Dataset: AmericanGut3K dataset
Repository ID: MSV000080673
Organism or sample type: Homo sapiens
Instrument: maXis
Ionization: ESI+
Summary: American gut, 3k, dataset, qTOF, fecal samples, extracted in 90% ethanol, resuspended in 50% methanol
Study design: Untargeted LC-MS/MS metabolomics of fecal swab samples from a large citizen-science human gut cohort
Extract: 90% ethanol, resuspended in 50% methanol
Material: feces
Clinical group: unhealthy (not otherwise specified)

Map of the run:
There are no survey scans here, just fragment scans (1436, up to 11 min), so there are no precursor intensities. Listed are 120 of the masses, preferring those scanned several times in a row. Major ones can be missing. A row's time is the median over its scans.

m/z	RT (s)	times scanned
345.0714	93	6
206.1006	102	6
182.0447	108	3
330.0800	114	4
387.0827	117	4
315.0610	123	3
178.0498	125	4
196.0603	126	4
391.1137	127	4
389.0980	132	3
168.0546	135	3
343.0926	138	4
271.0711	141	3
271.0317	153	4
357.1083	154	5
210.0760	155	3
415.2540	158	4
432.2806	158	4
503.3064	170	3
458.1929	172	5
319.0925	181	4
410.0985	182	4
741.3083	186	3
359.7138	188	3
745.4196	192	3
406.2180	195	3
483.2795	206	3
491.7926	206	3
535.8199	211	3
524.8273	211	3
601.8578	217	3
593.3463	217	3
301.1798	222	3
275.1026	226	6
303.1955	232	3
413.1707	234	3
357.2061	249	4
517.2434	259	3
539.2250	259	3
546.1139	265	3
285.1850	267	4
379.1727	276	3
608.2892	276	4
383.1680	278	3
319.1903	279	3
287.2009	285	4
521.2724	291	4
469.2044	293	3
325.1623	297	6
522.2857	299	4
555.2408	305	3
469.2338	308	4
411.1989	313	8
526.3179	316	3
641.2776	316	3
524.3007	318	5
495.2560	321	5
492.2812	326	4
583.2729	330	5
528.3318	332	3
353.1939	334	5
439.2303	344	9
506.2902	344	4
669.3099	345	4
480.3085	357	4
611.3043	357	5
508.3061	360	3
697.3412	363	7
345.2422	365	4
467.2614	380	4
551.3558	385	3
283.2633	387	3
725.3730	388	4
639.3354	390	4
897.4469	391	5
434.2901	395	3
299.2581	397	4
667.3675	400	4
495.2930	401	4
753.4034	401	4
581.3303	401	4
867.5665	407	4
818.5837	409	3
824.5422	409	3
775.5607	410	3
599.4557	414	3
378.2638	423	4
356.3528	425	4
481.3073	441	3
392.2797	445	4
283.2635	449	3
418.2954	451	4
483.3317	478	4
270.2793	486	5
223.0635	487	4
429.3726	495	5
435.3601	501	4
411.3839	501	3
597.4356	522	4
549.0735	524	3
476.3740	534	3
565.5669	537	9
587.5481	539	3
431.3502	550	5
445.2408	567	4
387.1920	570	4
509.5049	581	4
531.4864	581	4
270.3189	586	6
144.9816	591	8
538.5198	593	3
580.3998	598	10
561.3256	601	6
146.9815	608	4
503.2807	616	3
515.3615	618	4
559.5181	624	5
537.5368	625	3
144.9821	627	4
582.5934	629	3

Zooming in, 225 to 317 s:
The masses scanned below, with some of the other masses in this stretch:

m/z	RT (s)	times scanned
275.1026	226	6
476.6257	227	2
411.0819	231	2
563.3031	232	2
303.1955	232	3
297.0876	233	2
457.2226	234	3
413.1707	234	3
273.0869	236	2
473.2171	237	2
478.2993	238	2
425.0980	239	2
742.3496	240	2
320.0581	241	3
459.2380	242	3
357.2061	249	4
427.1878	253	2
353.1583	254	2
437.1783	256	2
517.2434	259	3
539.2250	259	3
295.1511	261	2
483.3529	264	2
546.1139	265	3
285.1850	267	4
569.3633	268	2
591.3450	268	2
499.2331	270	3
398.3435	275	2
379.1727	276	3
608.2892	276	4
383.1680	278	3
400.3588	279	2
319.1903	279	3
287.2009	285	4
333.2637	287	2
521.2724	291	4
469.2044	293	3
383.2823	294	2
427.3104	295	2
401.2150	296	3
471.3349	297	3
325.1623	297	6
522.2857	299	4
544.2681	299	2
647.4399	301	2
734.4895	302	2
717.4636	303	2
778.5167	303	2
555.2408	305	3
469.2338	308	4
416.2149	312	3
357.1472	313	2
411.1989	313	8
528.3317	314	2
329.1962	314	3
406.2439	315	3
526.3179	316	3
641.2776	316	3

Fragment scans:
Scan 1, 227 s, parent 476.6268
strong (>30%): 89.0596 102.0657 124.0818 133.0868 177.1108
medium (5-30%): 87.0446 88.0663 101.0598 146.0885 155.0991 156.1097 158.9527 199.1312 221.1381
Fragments with one fitting formula: 102.0657 C3H8N3O+, 101.0598 C5H9O2+, 89.0596 C4H9O2+, 87.0446 C4H7O2+. Possible markers: 89.0596 (polyethylene glycol unit). Formula: undetermined. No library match.

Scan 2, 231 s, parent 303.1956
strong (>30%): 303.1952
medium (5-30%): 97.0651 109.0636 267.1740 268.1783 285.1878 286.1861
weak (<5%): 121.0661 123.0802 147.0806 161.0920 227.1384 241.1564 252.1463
Ion formula C19H27O3+; adduct and structure open. A better scan would help confirm this.

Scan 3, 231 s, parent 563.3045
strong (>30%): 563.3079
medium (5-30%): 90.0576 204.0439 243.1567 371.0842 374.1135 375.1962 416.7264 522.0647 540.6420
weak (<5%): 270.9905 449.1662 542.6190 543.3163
Tentative composition C27H47O12+. A better scan would help confirm this.

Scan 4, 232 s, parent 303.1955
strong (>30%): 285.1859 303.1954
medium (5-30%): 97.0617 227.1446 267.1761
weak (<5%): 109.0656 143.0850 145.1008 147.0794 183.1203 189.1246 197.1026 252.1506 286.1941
Ion formula C19H27O3+; adduct and structure open. A better scan would help confirm this.
Possible structures for C19H26O3 [M+H]+ (probability):
- formestane, CC12CCC3C(CCC4=C(O)C(=O)CCC43C)C1CCC2=O, p=9%
- 4-Androsten-11beta-ol-3,17-dione, CC12CC(O)C3C(CCC4=CC(=O)CCC43C)C1CCC2=O, p=8%
- CCC12CC(O)C3C4CCC(=O)C=C4CCC3C1CCC2=O, p=4%
- 7-Keto-dehydroepiandrosterone, CC12CCC3C(C(=O)C=C4CC(O)CCC43C)C1CCC2=O, p=4%
- something else, p=75%
Peak formulas, by exact mass:
- 303.1954 C19H27O3+ (precursor)
- 285.1859 C19H25O2+
- 252.1506 C18H20O+•
- 147.0794 C10H11O+
- 145.1008 C11H13+
- 143.0850 C11H11+

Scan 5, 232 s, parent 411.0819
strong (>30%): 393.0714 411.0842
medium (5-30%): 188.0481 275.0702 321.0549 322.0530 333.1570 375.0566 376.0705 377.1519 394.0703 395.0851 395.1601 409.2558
Tentative composition C20H15N2O8+. A better scan would help confirm this.

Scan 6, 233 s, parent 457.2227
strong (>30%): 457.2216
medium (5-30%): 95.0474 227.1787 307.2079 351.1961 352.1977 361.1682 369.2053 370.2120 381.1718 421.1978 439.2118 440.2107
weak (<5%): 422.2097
Tentative composition C26H33O7+.
Peak formulas, by exact mass:
- 457.2216 C26H33O7+ (precursor)
- 439.2118 C26H31O6+
- 422.2097 C26H30O5+•
- 421.1978 C26H29O5+
- 370.2120 C23H30O4+•
- 369.2053 C23H29O4+
- 351.1961 C23H27O3+
- 227.1787 C17H23+

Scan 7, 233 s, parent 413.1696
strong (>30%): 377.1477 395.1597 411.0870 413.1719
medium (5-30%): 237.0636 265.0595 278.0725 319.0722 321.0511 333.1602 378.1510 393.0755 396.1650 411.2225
Mass differences fit H2O to 395.1597, 2 H2O to 377.1477. Formula: undetermined. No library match.

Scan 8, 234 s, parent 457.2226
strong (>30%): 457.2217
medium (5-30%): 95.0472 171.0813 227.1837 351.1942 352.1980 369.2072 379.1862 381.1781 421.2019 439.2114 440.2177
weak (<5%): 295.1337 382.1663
Ion formula C26H33O7+; adduct and structure open.
Possible structures for C26H32O7 [M+H]+ (probability):
- Berkeleydione, C=C1C2(C)CC3C(C)=C4CC(=O)OC(C)(C)C4=CCC3(C)C1(C(=O)OC)C(=O)C(C)(O)C2=O, p=8%
- C=C1C2CCC3(C)C(c4ccoc4)OC(=O)CC13OC1CC(=O)C(C)(C)C(CC(=O)O)C12C, p=3%
- something else, p=89%
Peak formulas, by exact mass:
- 457.2217 C26H33O7+ (precursor)
- 439.2114 C26H31O6+
- 421.2019 C26H29O5+
- 369.2072 C23H29O4+
- 351.1942 C23H27O3+
- 295.1337 C19H19O3+

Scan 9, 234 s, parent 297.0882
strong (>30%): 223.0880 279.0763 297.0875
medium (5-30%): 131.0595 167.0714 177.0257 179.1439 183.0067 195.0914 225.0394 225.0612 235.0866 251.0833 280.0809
Ion formula C16H13N2O4+; adduct and structure open. A better scan would help confirm this.

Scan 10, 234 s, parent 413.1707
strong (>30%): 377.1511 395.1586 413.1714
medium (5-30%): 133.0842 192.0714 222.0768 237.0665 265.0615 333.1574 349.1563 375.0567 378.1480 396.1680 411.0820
C22H25N2O6+; most likely C22H24N2O6 as [M+H]+. No structure assigned.
Peak formulas, by exact mass:
- 413.1714 C22H25N2O6+ (precursor)
- 396.1680 C22H24N2O5+•
- 395.1586 C22H23N2O5+
- 377.1511 C22H21N2O4+
- 333.1574 C21H21N2O2+
- 265.0615 C15H9N2O3+
- 237.0665 C14H9N2O2+
- 222.0768 C11H12NO4+

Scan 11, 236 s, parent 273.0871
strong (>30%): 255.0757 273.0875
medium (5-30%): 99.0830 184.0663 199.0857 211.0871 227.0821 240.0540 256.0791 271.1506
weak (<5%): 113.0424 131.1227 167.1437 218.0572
C14H13N2O4+; most likely C14H12N2O4 as [M+H]+. No structure assigned.
Peak formulas, by exact mass:
- 273.0875 C14H13N2O4+ (precursor)
- 255.0757 C14H11N2O3+
- 240.0540 C13H8N2O3+•
- 227.0821 C13H11N2O2+
- 218.0572 C12H10O4+•
- 211.0871 C13H11N2O+
- 199.0857 C12H11N2O+

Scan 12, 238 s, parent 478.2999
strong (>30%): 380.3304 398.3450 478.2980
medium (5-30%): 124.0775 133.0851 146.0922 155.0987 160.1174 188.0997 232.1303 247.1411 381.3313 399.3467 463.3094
Tentative composition C27H44NO4S+. A better scan would help confirm this.
Peak formulas, by exact mass:
- 478.2980 C27H44NO4S+ (precursor)
- 380.3304 C27H42N+

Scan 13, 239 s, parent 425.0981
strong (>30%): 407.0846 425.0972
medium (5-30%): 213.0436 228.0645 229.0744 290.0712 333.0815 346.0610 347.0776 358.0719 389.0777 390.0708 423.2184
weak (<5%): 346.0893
Mass differences fit 2 H2O to 389.0777. Formula candidates: C19H19F2N2O5S+ 0.21. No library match.

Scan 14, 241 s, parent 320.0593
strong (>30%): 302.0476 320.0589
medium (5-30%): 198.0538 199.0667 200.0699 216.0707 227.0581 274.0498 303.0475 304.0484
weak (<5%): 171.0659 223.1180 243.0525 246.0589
Mass differences fit H2O to 302.0476, C2H2O3 to 246.0589. Formula: undetermined. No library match.

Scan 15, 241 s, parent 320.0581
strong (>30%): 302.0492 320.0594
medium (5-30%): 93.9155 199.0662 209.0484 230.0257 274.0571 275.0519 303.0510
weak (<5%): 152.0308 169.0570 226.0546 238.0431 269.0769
Formula: undetermined. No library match.

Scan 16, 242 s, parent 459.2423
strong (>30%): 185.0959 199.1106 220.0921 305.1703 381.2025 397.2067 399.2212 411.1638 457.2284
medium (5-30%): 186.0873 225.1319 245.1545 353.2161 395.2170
Mass differences fit C2H4O2 to 399.2212. Formula: undetermined. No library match.

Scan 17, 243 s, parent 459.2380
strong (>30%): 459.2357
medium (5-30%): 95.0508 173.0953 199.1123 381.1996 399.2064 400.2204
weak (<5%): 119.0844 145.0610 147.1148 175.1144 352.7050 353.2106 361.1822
Tentative composition C26H35O7+. A better scan would help confirm this.

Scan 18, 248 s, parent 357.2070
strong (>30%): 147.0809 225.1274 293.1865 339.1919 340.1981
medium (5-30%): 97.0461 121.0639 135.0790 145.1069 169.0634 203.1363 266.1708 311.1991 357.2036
Ion formula C22H29O4+; adduct and structure open. A better scan would help confirm this.

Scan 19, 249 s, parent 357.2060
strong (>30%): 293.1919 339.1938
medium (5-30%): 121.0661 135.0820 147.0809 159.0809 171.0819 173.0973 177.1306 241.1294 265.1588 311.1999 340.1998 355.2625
C22H29O4+; most likely C22H28O4 as [M+H]+. No structure assigned. A better scan would help confirm this.
Possible structures for C22H28O4 [M+H]+ (probability):
- CC1CC2C3CCC4=CC(=O)C=CC4(C)C34OC4CC2(C)C1C(=O)CO, p=34%
- CC1CCC2C(C)(C)CCCC2(C)C12C=C1C=C(O)C(=O)C(C=O)=C1O2, p=6%
- something else, p=60%
Peak formulas, by exact mass:
- 339.1938 C22H27O3+
- 311.1999 C21H27O2+
- 265.1588 C19H21O+
- 159.0809 C11H11O+
- 147.0809 C10H11O+

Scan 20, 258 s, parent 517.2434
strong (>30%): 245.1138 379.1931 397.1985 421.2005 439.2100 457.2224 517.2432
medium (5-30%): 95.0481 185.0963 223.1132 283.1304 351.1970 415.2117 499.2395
C28H37O9+; most likely C28H36O9 as [M+H]+. No structure assigned.
Peak formulas, by exact mass:
- 517.2432 C28H37O9+ (precursor)
- 457.2224 C26H33O7+
- 439.2100 C26H31O6+
- 421.2005 C26H29O5+
- 415.2117 C24H31O6+
- 397.1985 C24H29O5+
- 379.1931 C17H31O9+
- 283.1304 C18H19O3+
- 185.0963 C13H13O+
- 95.0481 C6H7O+

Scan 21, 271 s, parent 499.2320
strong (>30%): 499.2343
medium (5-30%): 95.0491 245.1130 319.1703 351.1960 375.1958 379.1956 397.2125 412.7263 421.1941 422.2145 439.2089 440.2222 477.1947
Ion formula C28H35O8+; adduct and structure open. A better scan would help confirm this.

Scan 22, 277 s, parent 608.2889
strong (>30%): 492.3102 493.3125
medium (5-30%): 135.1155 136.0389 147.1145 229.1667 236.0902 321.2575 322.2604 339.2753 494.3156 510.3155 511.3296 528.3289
Ion formula C28H50NO9S2+; adduct and structure open. A better scan would help confirm this.
Peak formulas, by exact mass:
- 510.3155 C28H46O8+•
- 493.3125 C28H45O7+
- 321.2575 C24H33+
- 236.0902 C12H14NO4+
- 136.0389 C7H6NO2+
- 135.1155 C10H15+

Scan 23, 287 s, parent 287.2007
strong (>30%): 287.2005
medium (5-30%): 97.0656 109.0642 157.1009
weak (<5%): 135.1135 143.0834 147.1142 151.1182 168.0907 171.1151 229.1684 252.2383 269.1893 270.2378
Ion formula C19H27O2+; adduct and structure open. Likely class: Steroids and steroid derivatives.
Possible structures for C19H26O2 [M+H]+ (probability):
- 4-Androstene-3,17-dione, CC12CCC3C(CCC4=CC(=O)CCC43C)C1CCC2=O, p=25%
- CC1C(=O)CCC2C1CC1C2CCC2=CC(=O)CCC21C, p=12%
- CC12CCCC1C1CCC3=CC(=O)CCC3(C)C1CC2=O, p=4%
- something else, p=59%
Peak formulas, by exact mass:
- 287.2005 C19H27O2+ (precursor)
- 269.1893 C19H25O+
- 157.1009 C12H13+
- 109.0642 C7H9O+
- 97.0656 C6H9O+

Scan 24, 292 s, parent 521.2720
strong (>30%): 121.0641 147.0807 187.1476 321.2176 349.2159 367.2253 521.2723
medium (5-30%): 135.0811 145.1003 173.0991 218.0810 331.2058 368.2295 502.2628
Fragments with one fitting formula: 145.1003 C11H13+, 135.0811 C9H11O+. Formula: undetermined. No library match.

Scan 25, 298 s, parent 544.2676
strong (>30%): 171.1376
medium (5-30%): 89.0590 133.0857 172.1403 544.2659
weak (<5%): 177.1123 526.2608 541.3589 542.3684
Formula candidates: C26H43NO9P+ 0.78; C33H38NO6+ 0.20. The first would be C26H42NO9P as [M+H]+. Assuming C26H43NO9P+: peaks explained: 177.1123 C8H17O4+, 171.1376 C10H19O2+, 133.0857 C6H13O3+, 89.0590 C4H9O2+. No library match.

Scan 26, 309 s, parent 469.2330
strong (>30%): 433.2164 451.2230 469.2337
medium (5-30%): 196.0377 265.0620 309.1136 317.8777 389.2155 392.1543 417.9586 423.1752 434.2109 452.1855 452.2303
Tentative composition C26H33N2O6+.

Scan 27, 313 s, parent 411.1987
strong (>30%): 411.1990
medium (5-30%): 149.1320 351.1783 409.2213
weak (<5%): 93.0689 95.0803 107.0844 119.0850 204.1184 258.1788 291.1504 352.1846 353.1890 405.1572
C19H32NaO8+; most likely C19H32O8 as [M+Na]+. No structure assigned. Likely class: Carboxylic acids and derivatives.
Peak formulas, by exact mass:
- 411.1990 C19H32NaO8+ (precursor)
- 149.1320 C11H17+
- 119.0850 C9H11+
- 107.0844 C8H11+
- 93.0689 C7H9+

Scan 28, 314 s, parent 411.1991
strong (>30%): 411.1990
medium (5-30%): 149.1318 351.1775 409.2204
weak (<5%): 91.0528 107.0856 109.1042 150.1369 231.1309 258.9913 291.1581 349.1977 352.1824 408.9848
C19H32NaO8+; most likely C19H32O8 as [M+Na]+. No structure assigned.
Peak formulas, by exact mass:
- 411.1990 C19H32NaO8+ (precursor)
- 351.1775 C17H28NaO6+
- 349.1977 C18H30NaO5+
- 291.1581 C17H23O4+
- 149.1318 C11H17+
- 107.0856 C8H11+

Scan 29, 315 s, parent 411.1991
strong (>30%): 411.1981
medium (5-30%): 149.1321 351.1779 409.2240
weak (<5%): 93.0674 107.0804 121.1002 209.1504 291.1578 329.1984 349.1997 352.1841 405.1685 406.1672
C19H32NaO8+; most likely C19H32O8 as [M+Na]+. No structure assigned.
Peak formulas, by exact mass:
- 411.1981 C19H32NaO8+ (precursor)
- 351.1779 C17H28NaO6+
- 349.1997 C18H30NaO5+
- 209.1504 C11H22NaO2+
- 149.1321 C11H17+
- 121.1002 C9H13+

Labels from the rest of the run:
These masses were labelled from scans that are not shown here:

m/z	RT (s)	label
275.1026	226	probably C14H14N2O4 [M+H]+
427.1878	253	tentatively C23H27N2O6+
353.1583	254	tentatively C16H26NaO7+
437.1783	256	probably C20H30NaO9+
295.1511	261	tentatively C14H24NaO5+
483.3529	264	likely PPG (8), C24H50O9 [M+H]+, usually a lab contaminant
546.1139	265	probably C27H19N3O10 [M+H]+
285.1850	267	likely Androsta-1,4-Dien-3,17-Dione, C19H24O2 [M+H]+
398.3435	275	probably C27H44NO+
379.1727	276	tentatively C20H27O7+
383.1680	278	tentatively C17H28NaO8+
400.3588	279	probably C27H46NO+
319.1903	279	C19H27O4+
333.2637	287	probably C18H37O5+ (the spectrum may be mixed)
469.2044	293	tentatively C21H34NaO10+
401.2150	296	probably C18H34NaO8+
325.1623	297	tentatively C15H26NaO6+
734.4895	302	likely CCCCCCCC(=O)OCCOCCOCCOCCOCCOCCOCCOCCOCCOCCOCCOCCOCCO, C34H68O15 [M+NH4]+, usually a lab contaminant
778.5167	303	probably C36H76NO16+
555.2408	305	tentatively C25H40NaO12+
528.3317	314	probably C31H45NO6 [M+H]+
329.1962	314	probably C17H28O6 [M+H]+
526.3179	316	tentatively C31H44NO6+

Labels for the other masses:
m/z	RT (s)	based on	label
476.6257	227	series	probably a PEG-type polymer or detergent, in a series with steps of C2H4O
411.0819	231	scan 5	tentatively C20H15N2O8+
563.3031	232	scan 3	tentatively C27H47O12+
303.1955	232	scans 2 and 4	probably C19H27O3+
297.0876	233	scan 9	probably C16H13N2O4+
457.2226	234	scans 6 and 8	tentatively C26H33O7+
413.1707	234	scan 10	probably C22H24N2O6 [M+H]+
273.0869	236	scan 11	probably C14H12N2O4 [M+H]+
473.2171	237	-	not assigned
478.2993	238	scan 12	tentatively C27H44NO4S+
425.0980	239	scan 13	not assigned
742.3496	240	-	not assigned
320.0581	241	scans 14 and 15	not assigned
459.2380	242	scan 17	tentatively C26H35O7+
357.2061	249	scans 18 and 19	probably C22H28O4 [M+H]+
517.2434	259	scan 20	probably C28H36O9 [M+H]+
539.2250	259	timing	probably [M+Na]+ of the molecule that gives 517.2434 (C28H36O9)
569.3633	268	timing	probably [2M+H]+ of the molecule that gives 285.1850 (likely Androsta-1,4-Dien-3,17-Dione)
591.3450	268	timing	probably [2M+Na]+ of the molecule that gives 285.1850 (likely Androsta-1,4-Dien-3,17-Dione)
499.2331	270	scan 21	probably C28H35O8+
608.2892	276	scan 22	probably C28H50NO9S2+
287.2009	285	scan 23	C19H27O2+
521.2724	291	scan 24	not assigned
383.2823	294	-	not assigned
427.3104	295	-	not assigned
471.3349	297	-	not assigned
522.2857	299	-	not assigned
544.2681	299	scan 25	not assigned
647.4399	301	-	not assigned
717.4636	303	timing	probably [M+H]+ of the molecule that gives 734.4895 (C34H68O15), usually a lab contaminant
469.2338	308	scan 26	tentatively C26H33N2O6+
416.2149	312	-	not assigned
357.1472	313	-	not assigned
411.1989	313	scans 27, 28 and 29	probably C19H32O8 [M+Na]+
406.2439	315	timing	probably [M+NH4]+ of the molecule that gives 411.1989 (C19H32O8)
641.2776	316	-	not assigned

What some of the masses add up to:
- At 259 s, 2 masses probably come from one molecule, C28H36O9: 517.2434 [M+H]+ and 539.2250 [M+Na]+.
- At 267 s, 3 masses probably come from one molecule, likely Androsta-1,4-Dien-3,17-Dione (C19H24O2): 285.1850 [M+H]+, 569.3633 [2M+H]+ and 591.3450 [2M+Na]+.
- At 302 s, 2 masses probably come from one molecule, likely CCCCCCCC(=O)OCCOCCOCCOCCOCCOCCOCCOCCOCCOCCOCCOCCOCCO (C34H68O15), usually a lab contaminant: 734.4895 [M+NH4]+ and 717.4636 [M+H]+.
- At 313 s, 2 masses probably come from one molecule, C19H32O8: 411.1989 [M+Na]+ and 406.2439 [M+NH4]+.